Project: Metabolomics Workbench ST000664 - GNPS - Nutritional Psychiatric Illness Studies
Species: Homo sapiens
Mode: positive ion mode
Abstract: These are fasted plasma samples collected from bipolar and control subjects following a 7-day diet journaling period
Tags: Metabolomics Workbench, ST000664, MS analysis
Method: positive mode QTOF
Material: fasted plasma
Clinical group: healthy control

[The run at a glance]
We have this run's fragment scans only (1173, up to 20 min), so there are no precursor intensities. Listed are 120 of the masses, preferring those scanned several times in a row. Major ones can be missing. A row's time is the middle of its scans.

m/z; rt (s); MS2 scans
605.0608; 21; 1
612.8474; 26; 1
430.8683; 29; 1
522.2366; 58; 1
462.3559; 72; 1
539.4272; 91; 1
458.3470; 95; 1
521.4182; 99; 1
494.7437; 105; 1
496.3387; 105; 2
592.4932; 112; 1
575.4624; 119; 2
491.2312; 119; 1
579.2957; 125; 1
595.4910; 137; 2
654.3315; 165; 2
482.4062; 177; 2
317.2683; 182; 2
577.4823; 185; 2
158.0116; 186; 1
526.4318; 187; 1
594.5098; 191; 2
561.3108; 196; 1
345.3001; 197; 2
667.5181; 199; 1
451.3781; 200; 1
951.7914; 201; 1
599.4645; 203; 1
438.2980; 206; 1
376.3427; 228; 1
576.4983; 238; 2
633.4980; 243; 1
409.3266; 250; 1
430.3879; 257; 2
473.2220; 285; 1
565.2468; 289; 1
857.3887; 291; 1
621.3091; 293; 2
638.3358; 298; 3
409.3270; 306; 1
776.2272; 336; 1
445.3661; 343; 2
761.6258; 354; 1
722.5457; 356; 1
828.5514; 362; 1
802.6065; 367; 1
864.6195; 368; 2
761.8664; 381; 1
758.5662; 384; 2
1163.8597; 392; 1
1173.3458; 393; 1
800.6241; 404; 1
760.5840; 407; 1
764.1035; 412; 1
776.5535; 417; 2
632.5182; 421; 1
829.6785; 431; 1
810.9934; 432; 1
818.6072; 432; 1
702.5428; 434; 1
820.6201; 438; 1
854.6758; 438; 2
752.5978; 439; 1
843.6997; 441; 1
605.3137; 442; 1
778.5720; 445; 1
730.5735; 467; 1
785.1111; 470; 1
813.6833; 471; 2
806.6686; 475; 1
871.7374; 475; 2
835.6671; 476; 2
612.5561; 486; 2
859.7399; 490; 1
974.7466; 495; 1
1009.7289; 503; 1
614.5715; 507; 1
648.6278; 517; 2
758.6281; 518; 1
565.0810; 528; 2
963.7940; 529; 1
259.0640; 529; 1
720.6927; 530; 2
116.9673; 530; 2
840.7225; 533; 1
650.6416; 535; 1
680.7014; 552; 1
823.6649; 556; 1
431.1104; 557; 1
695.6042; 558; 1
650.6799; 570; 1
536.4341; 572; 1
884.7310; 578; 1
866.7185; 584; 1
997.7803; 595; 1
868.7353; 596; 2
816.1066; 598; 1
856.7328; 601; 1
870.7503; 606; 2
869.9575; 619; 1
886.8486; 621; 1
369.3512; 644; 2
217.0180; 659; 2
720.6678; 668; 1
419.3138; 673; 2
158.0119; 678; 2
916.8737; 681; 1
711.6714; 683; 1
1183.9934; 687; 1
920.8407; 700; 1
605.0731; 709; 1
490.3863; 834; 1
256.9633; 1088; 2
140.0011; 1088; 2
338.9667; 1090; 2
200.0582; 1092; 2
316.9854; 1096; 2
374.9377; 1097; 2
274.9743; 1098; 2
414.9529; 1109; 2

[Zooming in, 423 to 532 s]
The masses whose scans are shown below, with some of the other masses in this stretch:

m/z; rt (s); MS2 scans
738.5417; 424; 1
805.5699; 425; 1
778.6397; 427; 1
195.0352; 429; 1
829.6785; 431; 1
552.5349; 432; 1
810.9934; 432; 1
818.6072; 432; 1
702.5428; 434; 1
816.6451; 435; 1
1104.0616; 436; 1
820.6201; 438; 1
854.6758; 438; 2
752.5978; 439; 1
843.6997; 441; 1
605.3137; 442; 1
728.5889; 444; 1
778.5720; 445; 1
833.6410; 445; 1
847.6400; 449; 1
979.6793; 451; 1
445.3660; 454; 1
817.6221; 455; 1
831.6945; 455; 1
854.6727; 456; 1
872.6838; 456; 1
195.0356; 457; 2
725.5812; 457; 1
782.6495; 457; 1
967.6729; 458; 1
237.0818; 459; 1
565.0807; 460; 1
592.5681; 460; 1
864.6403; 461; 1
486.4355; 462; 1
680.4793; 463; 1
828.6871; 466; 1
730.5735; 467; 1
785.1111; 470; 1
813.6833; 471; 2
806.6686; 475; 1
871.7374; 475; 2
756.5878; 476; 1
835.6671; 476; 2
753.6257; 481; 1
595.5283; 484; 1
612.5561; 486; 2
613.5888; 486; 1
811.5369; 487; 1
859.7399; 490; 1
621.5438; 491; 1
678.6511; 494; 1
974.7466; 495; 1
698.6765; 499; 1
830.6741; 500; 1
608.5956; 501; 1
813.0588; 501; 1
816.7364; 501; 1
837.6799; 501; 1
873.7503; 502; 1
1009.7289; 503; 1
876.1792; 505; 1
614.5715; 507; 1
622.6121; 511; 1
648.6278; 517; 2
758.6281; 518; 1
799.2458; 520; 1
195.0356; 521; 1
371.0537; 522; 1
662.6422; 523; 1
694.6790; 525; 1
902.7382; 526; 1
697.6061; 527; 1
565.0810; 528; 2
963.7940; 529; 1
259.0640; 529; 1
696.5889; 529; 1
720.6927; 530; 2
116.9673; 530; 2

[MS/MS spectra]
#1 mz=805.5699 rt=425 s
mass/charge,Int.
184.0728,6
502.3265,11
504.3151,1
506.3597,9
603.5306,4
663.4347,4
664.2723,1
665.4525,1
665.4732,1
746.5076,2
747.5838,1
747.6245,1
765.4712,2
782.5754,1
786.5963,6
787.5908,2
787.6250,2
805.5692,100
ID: Tentative composition C42H82N2O10P+. Another ion of the same compound would help confirm this. Estimated probability 0.62.
Peak formulas, by exact mass:
184.0728: C5H15NO4P+
506.3597: C26H53NO6P+
663.4347: C33H64N2O9P+
665.4525: C33H66N2O9P+
665.4732: C35H70O9P+
746.5076: C40H75O10P+•
805.5692: precursor

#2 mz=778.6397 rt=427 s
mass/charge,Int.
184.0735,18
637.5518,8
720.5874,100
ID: Tentatively the lipid SM 37:1;O3 (C42H85N2O7P, [M+NH4]+). Estimated probability 0.53.
Peak formulas, by exact mass:
184.0735: C5H15NO4P+
637.5518: C36H78O6P+
720.5874: C40H83NO7P+ (C2H6N2 lost)

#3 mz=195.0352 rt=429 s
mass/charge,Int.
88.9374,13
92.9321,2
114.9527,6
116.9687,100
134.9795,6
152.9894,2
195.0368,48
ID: Reads as inorganic or metal-containing ion. Estimated probability 0.80.

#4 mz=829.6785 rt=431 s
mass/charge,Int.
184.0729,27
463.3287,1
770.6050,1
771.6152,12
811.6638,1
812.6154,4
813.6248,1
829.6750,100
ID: Tentative composition C47H94N2O7P+. Estimated probability 0.65.
Peak formulas, by exact mass:
184.0729: C5H15NO4P+
829.6750: precursor

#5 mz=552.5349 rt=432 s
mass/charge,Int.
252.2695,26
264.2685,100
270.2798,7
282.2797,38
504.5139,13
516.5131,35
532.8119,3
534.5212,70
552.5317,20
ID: [M+H]+ of Cer 18:1;O2/17:0, C35H69NO3 (rule-based lipid annotation).
Peak formulas, by exact mass:
252.2695: C17H34N+
264.2685: C18H34N+
270.2798: C17H36NO+
282.2797: C18H36NO+
504.5139: C34H66NO+ (CH4O2 lost)
516.5131: C35H66NO+ (2 H2O lost)
534.5212: C35H68NO2+ (H2O lost)
552.5317: precursor

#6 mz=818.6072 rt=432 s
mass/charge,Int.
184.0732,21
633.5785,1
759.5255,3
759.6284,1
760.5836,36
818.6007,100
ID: Tentative composition C48H85NO7P+. A better scan would help confirm this.

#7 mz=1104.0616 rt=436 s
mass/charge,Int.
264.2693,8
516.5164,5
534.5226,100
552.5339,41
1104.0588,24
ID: Appears at about the same time as scan 5, and the two masses fit one molecule, C35H69NO3, as [M+H]+ there and [2M+H]+ here. That would make the ion C70H139N2O6+.

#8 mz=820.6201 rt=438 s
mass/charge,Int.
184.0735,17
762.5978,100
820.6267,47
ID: Tentative composition C48H87NO7P+. A better scan would help confirm this.

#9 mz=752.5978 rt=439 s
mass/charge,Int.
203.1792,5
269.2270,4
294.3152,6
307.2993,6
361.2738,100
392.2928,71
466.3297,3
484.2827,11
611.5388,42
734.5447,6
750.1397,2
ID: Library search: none. Formula candidates: C44H82NO8+ 0.14.

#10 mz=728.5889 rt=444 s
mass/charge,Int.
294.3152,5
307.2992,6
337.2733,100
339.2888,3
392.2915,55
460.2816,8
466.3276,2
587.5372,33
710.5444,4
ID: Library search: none. Formula candidates: C42H83NO6P+ 0.30.

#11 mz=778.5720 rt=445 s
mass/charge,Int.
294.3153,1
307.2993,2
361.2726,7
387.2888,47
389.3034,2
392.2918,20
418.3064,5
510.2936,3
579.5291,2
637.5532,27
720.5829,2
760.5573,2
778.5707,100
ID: Tentatively the lipid PE O-40:6 (C45H80NO7P, [M+H]+). Estimated probability 0.55.
Peak formulas, by exact mass:
361.2726: C23H37O3+
387.2888: C25H39O3+
389.3034: C25H41O3+
392.2918: C20H43NO4P+
418.3064: C22H45NO4P+
778.5707: precursor

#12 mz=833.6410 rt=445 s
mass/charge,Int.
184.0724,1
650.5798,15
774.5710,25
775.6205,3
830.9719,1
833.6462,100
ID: Ion formula C47H91N2NaO6P+; adduct and structure open.

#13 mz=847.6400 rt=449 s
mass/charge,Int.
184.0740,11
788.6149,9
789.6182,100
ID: Tentatively the lipid PC O-42:7 (C50H88NO7P, [M+H]+). The selected precursor is its M+1 isotope peak. Estimated probability 0.60.

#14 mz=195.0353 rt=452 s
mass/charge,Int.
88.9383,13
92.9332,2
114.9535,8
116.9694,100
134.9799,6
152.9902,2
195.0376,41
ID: Reads as inorganic or metal-containing ion. Estimated probability 0.80.

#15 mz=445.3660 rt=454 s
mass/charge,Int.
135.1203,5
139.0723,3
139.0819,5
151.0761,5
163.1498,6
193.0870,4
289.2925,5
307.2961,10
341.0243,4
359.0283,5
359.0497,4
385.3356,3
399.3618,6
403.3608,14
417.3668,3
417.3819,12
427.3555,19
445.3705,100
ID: Tentative composition C29H49O3+.

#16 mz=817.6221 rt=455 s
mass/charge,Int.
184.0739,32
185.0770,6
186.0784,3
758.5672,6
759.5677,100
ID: Tentative composition C48H86N2O6P+. A better scan would help confirm this. Estimated probability 0.65.
Peak formulas, by exact mass:
184.0739: C5H15NO4P+
759.5677: C46H80O6P+ (C2H6N2 lost)

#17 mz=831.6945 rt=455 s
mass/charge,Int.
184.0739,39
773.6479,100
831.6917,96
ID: Tentative composition C48H97NO7P+. The selected precursor is its M+1 isotope peak.

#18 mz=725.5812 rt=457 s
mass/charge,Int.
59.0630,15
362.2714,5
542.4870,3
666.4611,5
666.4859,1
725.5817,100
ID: Tentative composition C45H77N2O5+. Another ion of the same compound would help confirm this.

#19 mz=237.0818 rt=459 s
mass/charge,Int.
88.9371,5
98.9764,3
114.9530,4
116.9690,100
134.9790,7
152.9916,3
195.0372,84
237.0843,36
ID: Reads as inorganic or metal-containing ion. Estimated probability 0.93.

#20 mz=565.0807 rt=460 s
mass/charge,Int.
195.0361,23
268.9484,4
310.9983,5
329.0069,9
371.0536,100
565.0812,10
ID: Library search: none. Formula candidates: C16H27N2O16P2+ 0.19.

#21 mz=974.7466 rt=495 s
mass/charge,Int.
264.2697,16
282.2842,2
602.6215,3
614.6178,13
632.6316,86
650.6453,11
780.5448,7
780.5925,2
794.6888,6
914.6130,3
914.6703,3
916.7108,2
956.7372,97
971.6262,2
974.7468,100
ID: Tentatively the lipid Hex2Cer 42:1;O2 (C54H103NO13, [M+H]+). Estimated probability 0.53.
Peak formulas, by exact mass:
264.2697: C18H34N+
632.6316: C42H82NO2+
650.6453: C42H84NO3+
780.5448: C40H78NO13+
794.6888: C48H92NO7+
956.7372: C54H102NO12+ (H2O lost)
974.7468: precursor

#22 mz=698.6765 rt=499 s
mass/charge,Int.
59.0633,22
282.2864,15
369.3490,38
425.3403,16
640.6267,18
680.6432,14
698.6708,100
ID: Fragments are those of a cholesteryl ester. Mass fits CE 20:0, C47H84O2, as [M+NH4]+.
Peak formulas, by exact mass:
680.6432: C47H84O2+•

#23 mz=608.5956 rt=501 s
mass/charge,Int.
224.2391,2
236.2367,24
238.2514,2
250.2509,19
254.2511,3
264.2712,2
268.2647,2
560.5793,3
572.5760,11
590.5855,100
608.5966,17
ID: Tentatively the lipid Cer 39:1;O2 (C39H77NO3, [M+H]+). Estimated probability 0.62.
Peak formulas, by exact mass:
236.2367: C16H30N+
572.5760: C39H74NO+ (2 H2O lost)
590.5855: C39H76NO2+ (H2O lost)
608.5966: precursor

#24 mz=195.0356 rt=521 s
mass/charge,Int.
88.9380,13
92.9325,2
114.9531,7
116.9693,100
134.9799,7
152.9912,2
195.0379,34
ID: Reads as inorganic or metal-containing ion. Estimated probability 0.80.

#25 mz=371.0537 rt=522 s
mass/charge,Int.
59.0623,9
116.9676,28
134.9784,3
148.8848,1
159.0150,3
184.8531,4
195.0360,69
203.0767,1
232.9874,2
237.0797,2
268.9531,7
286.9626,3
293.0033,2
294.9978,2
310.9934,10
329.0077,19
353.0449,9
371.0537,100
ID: Reads as metal adduct ion. Estimated probability 0.78.

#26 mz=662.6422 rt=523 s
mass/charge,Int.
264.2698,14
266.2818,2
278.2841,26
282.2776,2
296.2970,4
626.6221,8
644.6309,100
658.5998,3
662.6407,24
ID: Tentatively the lipid Cer 43:2;O2 (C43H83NO3, [M+H]+). Estimated probability 0.59.
Peak formulas, by exact mass:
264.2698: C18H34N+
278.2841: C19H36N+
626.6221: C43H80NO+ (2 H2O lost)
644.6309: C43H82NO2+ (H2O lost)
662.6407: precursor

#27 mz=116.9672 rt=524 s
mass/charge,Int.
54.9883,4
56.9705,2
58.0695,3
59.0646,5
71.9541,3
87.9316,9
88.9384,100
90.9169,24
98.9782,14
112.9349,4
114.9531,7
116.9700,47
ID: Reads as inorganic or metal-containing ion. Estimated probability 0.80.

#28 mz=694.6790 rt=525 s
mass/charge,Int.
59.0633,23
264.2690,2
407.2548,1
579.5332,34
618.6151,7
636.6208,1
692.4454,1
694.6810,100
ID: Reads as inorganic or metal-containing ion. Estimated probability 0.80.

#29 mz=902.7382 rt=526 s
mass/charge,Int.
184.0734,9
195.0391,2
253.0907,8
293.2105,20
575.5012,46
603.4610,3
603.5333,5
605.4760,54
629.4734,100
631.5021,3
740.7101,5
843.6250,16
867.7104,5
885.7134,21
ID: Ion formula C55H100NO8+; adduct and structure open. Estimated probability 0.99. Likely class: Glycerolipids.
Peak formulas, by exact mass:
253.0907: C9H17O8+
293.2105: C18H29O3+
575.5012: C37H67O4+
603.5333: C39H71O4+
605.4760: C37H65O6+
867.7104: C55H95O7+ (H2O + NH3 lost)
885.7134: C55H97O8+ (NH3 lost)

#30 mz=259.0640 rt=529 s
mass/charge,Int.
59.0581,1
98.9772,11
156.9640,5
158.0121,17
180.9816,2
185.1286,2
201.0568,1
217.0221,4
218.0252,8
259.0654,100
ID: Probably not a sample metabolite as such: iron adduct ion, FeC13H17NO+. Estimated probability 0.67.

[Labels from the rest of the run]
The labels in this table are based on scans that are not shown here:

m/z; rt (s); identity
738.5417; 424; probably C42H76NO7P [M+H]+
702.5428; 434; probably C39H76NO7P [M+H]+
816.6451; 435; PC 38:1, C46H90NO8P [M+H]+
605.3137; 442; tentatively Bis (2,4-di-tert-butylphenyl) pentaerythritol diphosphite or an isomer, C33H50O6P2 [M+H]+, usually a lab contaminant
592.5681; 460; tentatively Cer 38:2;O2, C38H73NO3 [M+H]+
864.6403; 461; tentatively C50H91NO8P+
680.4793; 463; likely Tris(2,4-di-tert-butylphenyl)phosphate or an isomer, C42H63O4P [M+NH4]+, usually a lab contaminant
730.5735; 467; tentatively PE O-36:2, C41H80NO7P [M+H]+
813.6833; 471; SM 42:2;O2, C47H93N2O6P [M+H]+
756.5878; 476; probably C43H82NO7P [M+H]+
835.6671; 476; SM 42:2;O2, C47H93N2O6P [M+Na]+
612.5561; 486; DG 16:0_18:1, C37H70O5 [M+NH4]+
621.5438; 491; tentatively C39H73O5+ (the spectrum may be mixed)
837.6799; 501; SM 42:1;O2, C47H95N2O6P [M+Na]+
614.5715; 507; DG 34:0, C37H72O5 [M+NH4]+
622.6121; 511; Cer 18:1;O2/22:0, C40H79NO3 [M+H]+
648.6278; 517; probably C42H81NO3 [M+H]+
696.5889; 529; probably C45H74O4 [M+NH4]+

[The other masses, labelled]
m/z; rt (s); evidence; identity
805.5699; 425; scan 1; tentatively C42H82N2O10P+
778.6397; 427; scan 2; tentatively SM 37:1;O3, C42H85N2O7P [M+NH4]+
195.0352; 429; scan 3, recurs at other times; probably an inorganic or metal-containing ion (perhaps background, or a peak's tail)
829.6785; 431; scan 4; tentatively C47H94N2O7P+
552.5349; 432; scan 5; Cer 18:1;O2/17:0, C35H69NO3 [M+H]+
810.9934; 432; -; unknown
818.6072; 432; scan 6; tentatively C48H85NO7P+
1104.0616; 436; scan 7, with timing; probably [2M+H]+ of the molecule that gives 552.5349 (Cer 18:1;O2/17:0)
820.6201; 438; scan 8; tentatively C48H87NO7P+
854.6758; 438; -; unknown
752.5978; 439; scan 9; unknown
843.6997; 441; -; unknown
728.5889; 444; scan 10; unknown
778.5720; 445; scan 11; tentatively PE O-40:6, C45H80NO7P [M+H]+
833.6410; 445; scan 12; probably C47H91N2NaO6P+
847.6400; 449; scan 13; perhaps an isotope peak of C50H89NO7P+
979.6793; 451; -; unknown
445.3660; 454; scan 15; tentatively C29H49O3+
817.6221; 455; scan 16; tentatively C48H86N2O6P+
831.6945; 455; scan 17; perhaps an isotope peak of C48H97NO7P+
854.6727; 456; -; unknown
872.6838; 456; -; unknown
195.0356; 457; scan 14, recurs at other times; probably an inorganic or metal-containing ion (perhaps background, or a peak's tail)
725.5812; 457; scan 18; tentatively C45H77N2O5+
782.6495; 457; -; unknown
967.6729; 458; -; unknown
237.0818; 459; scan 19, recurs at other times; probably an inorganic or metal-containing ion (perhaps background, or a peak's tail)
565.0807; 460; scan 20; unknown
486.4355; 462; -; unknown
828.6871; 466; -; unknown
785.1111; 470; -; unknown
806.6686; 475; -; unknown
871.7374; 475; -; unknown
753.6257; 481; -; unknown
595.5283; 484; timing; probably [M+H]+ of the molecule that gives 612.5561 (DG 16:0_18:1)
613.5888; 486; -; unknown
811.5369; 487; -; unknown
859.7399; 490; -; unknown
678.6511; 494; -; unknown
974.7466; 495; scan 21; tentatively Hex2Cer 42:1;O2, C54H103NO13 [M+H]+
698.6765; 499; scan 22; CE 20:0, C47H84O2 [M+NH4]+
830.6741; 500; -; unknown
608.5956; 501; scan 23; tentatively Cer 39:1;O2, C39H77NO3 [M+H]+
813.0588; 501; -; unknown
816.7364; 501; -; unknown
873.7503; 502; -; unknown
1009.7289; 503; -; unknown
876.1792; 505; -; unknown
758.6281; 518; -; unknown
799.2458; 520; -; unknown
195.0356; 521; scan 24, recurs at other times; probably an inorganic or metal-containing ion (perhaps background, or a peak's tail)
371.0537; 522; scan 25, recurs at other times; probably a metal adduct ion (perhaps background, or a peak's tail)
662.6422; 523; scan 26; tentatively Cer 43:2;O2, C43H83NO3 [M+H]+
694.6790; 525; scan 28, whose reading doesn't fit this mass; unknown
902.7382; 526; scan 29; C55H100NO8+
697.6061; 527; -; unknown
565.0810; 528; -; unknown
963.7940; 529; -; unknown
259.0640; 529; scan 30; probably an iron adduct ion
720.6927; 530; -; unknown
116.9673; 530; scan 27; probably an inorganic or metal-containing ion

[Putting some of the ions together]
- At 432 s, 2 masses probably come from one molecule, Cer 18:1;O2/17:0 (C35H69NO3): 552.5349 [M+H]+ and 1104.0616 [2M+H]+.
- At 486 s, 2 masses probably come from one molecule, DG 16:0_18:1 (C37H70O5): 612.5561 [M+NH4]+ and 595.5283 [M+H]+.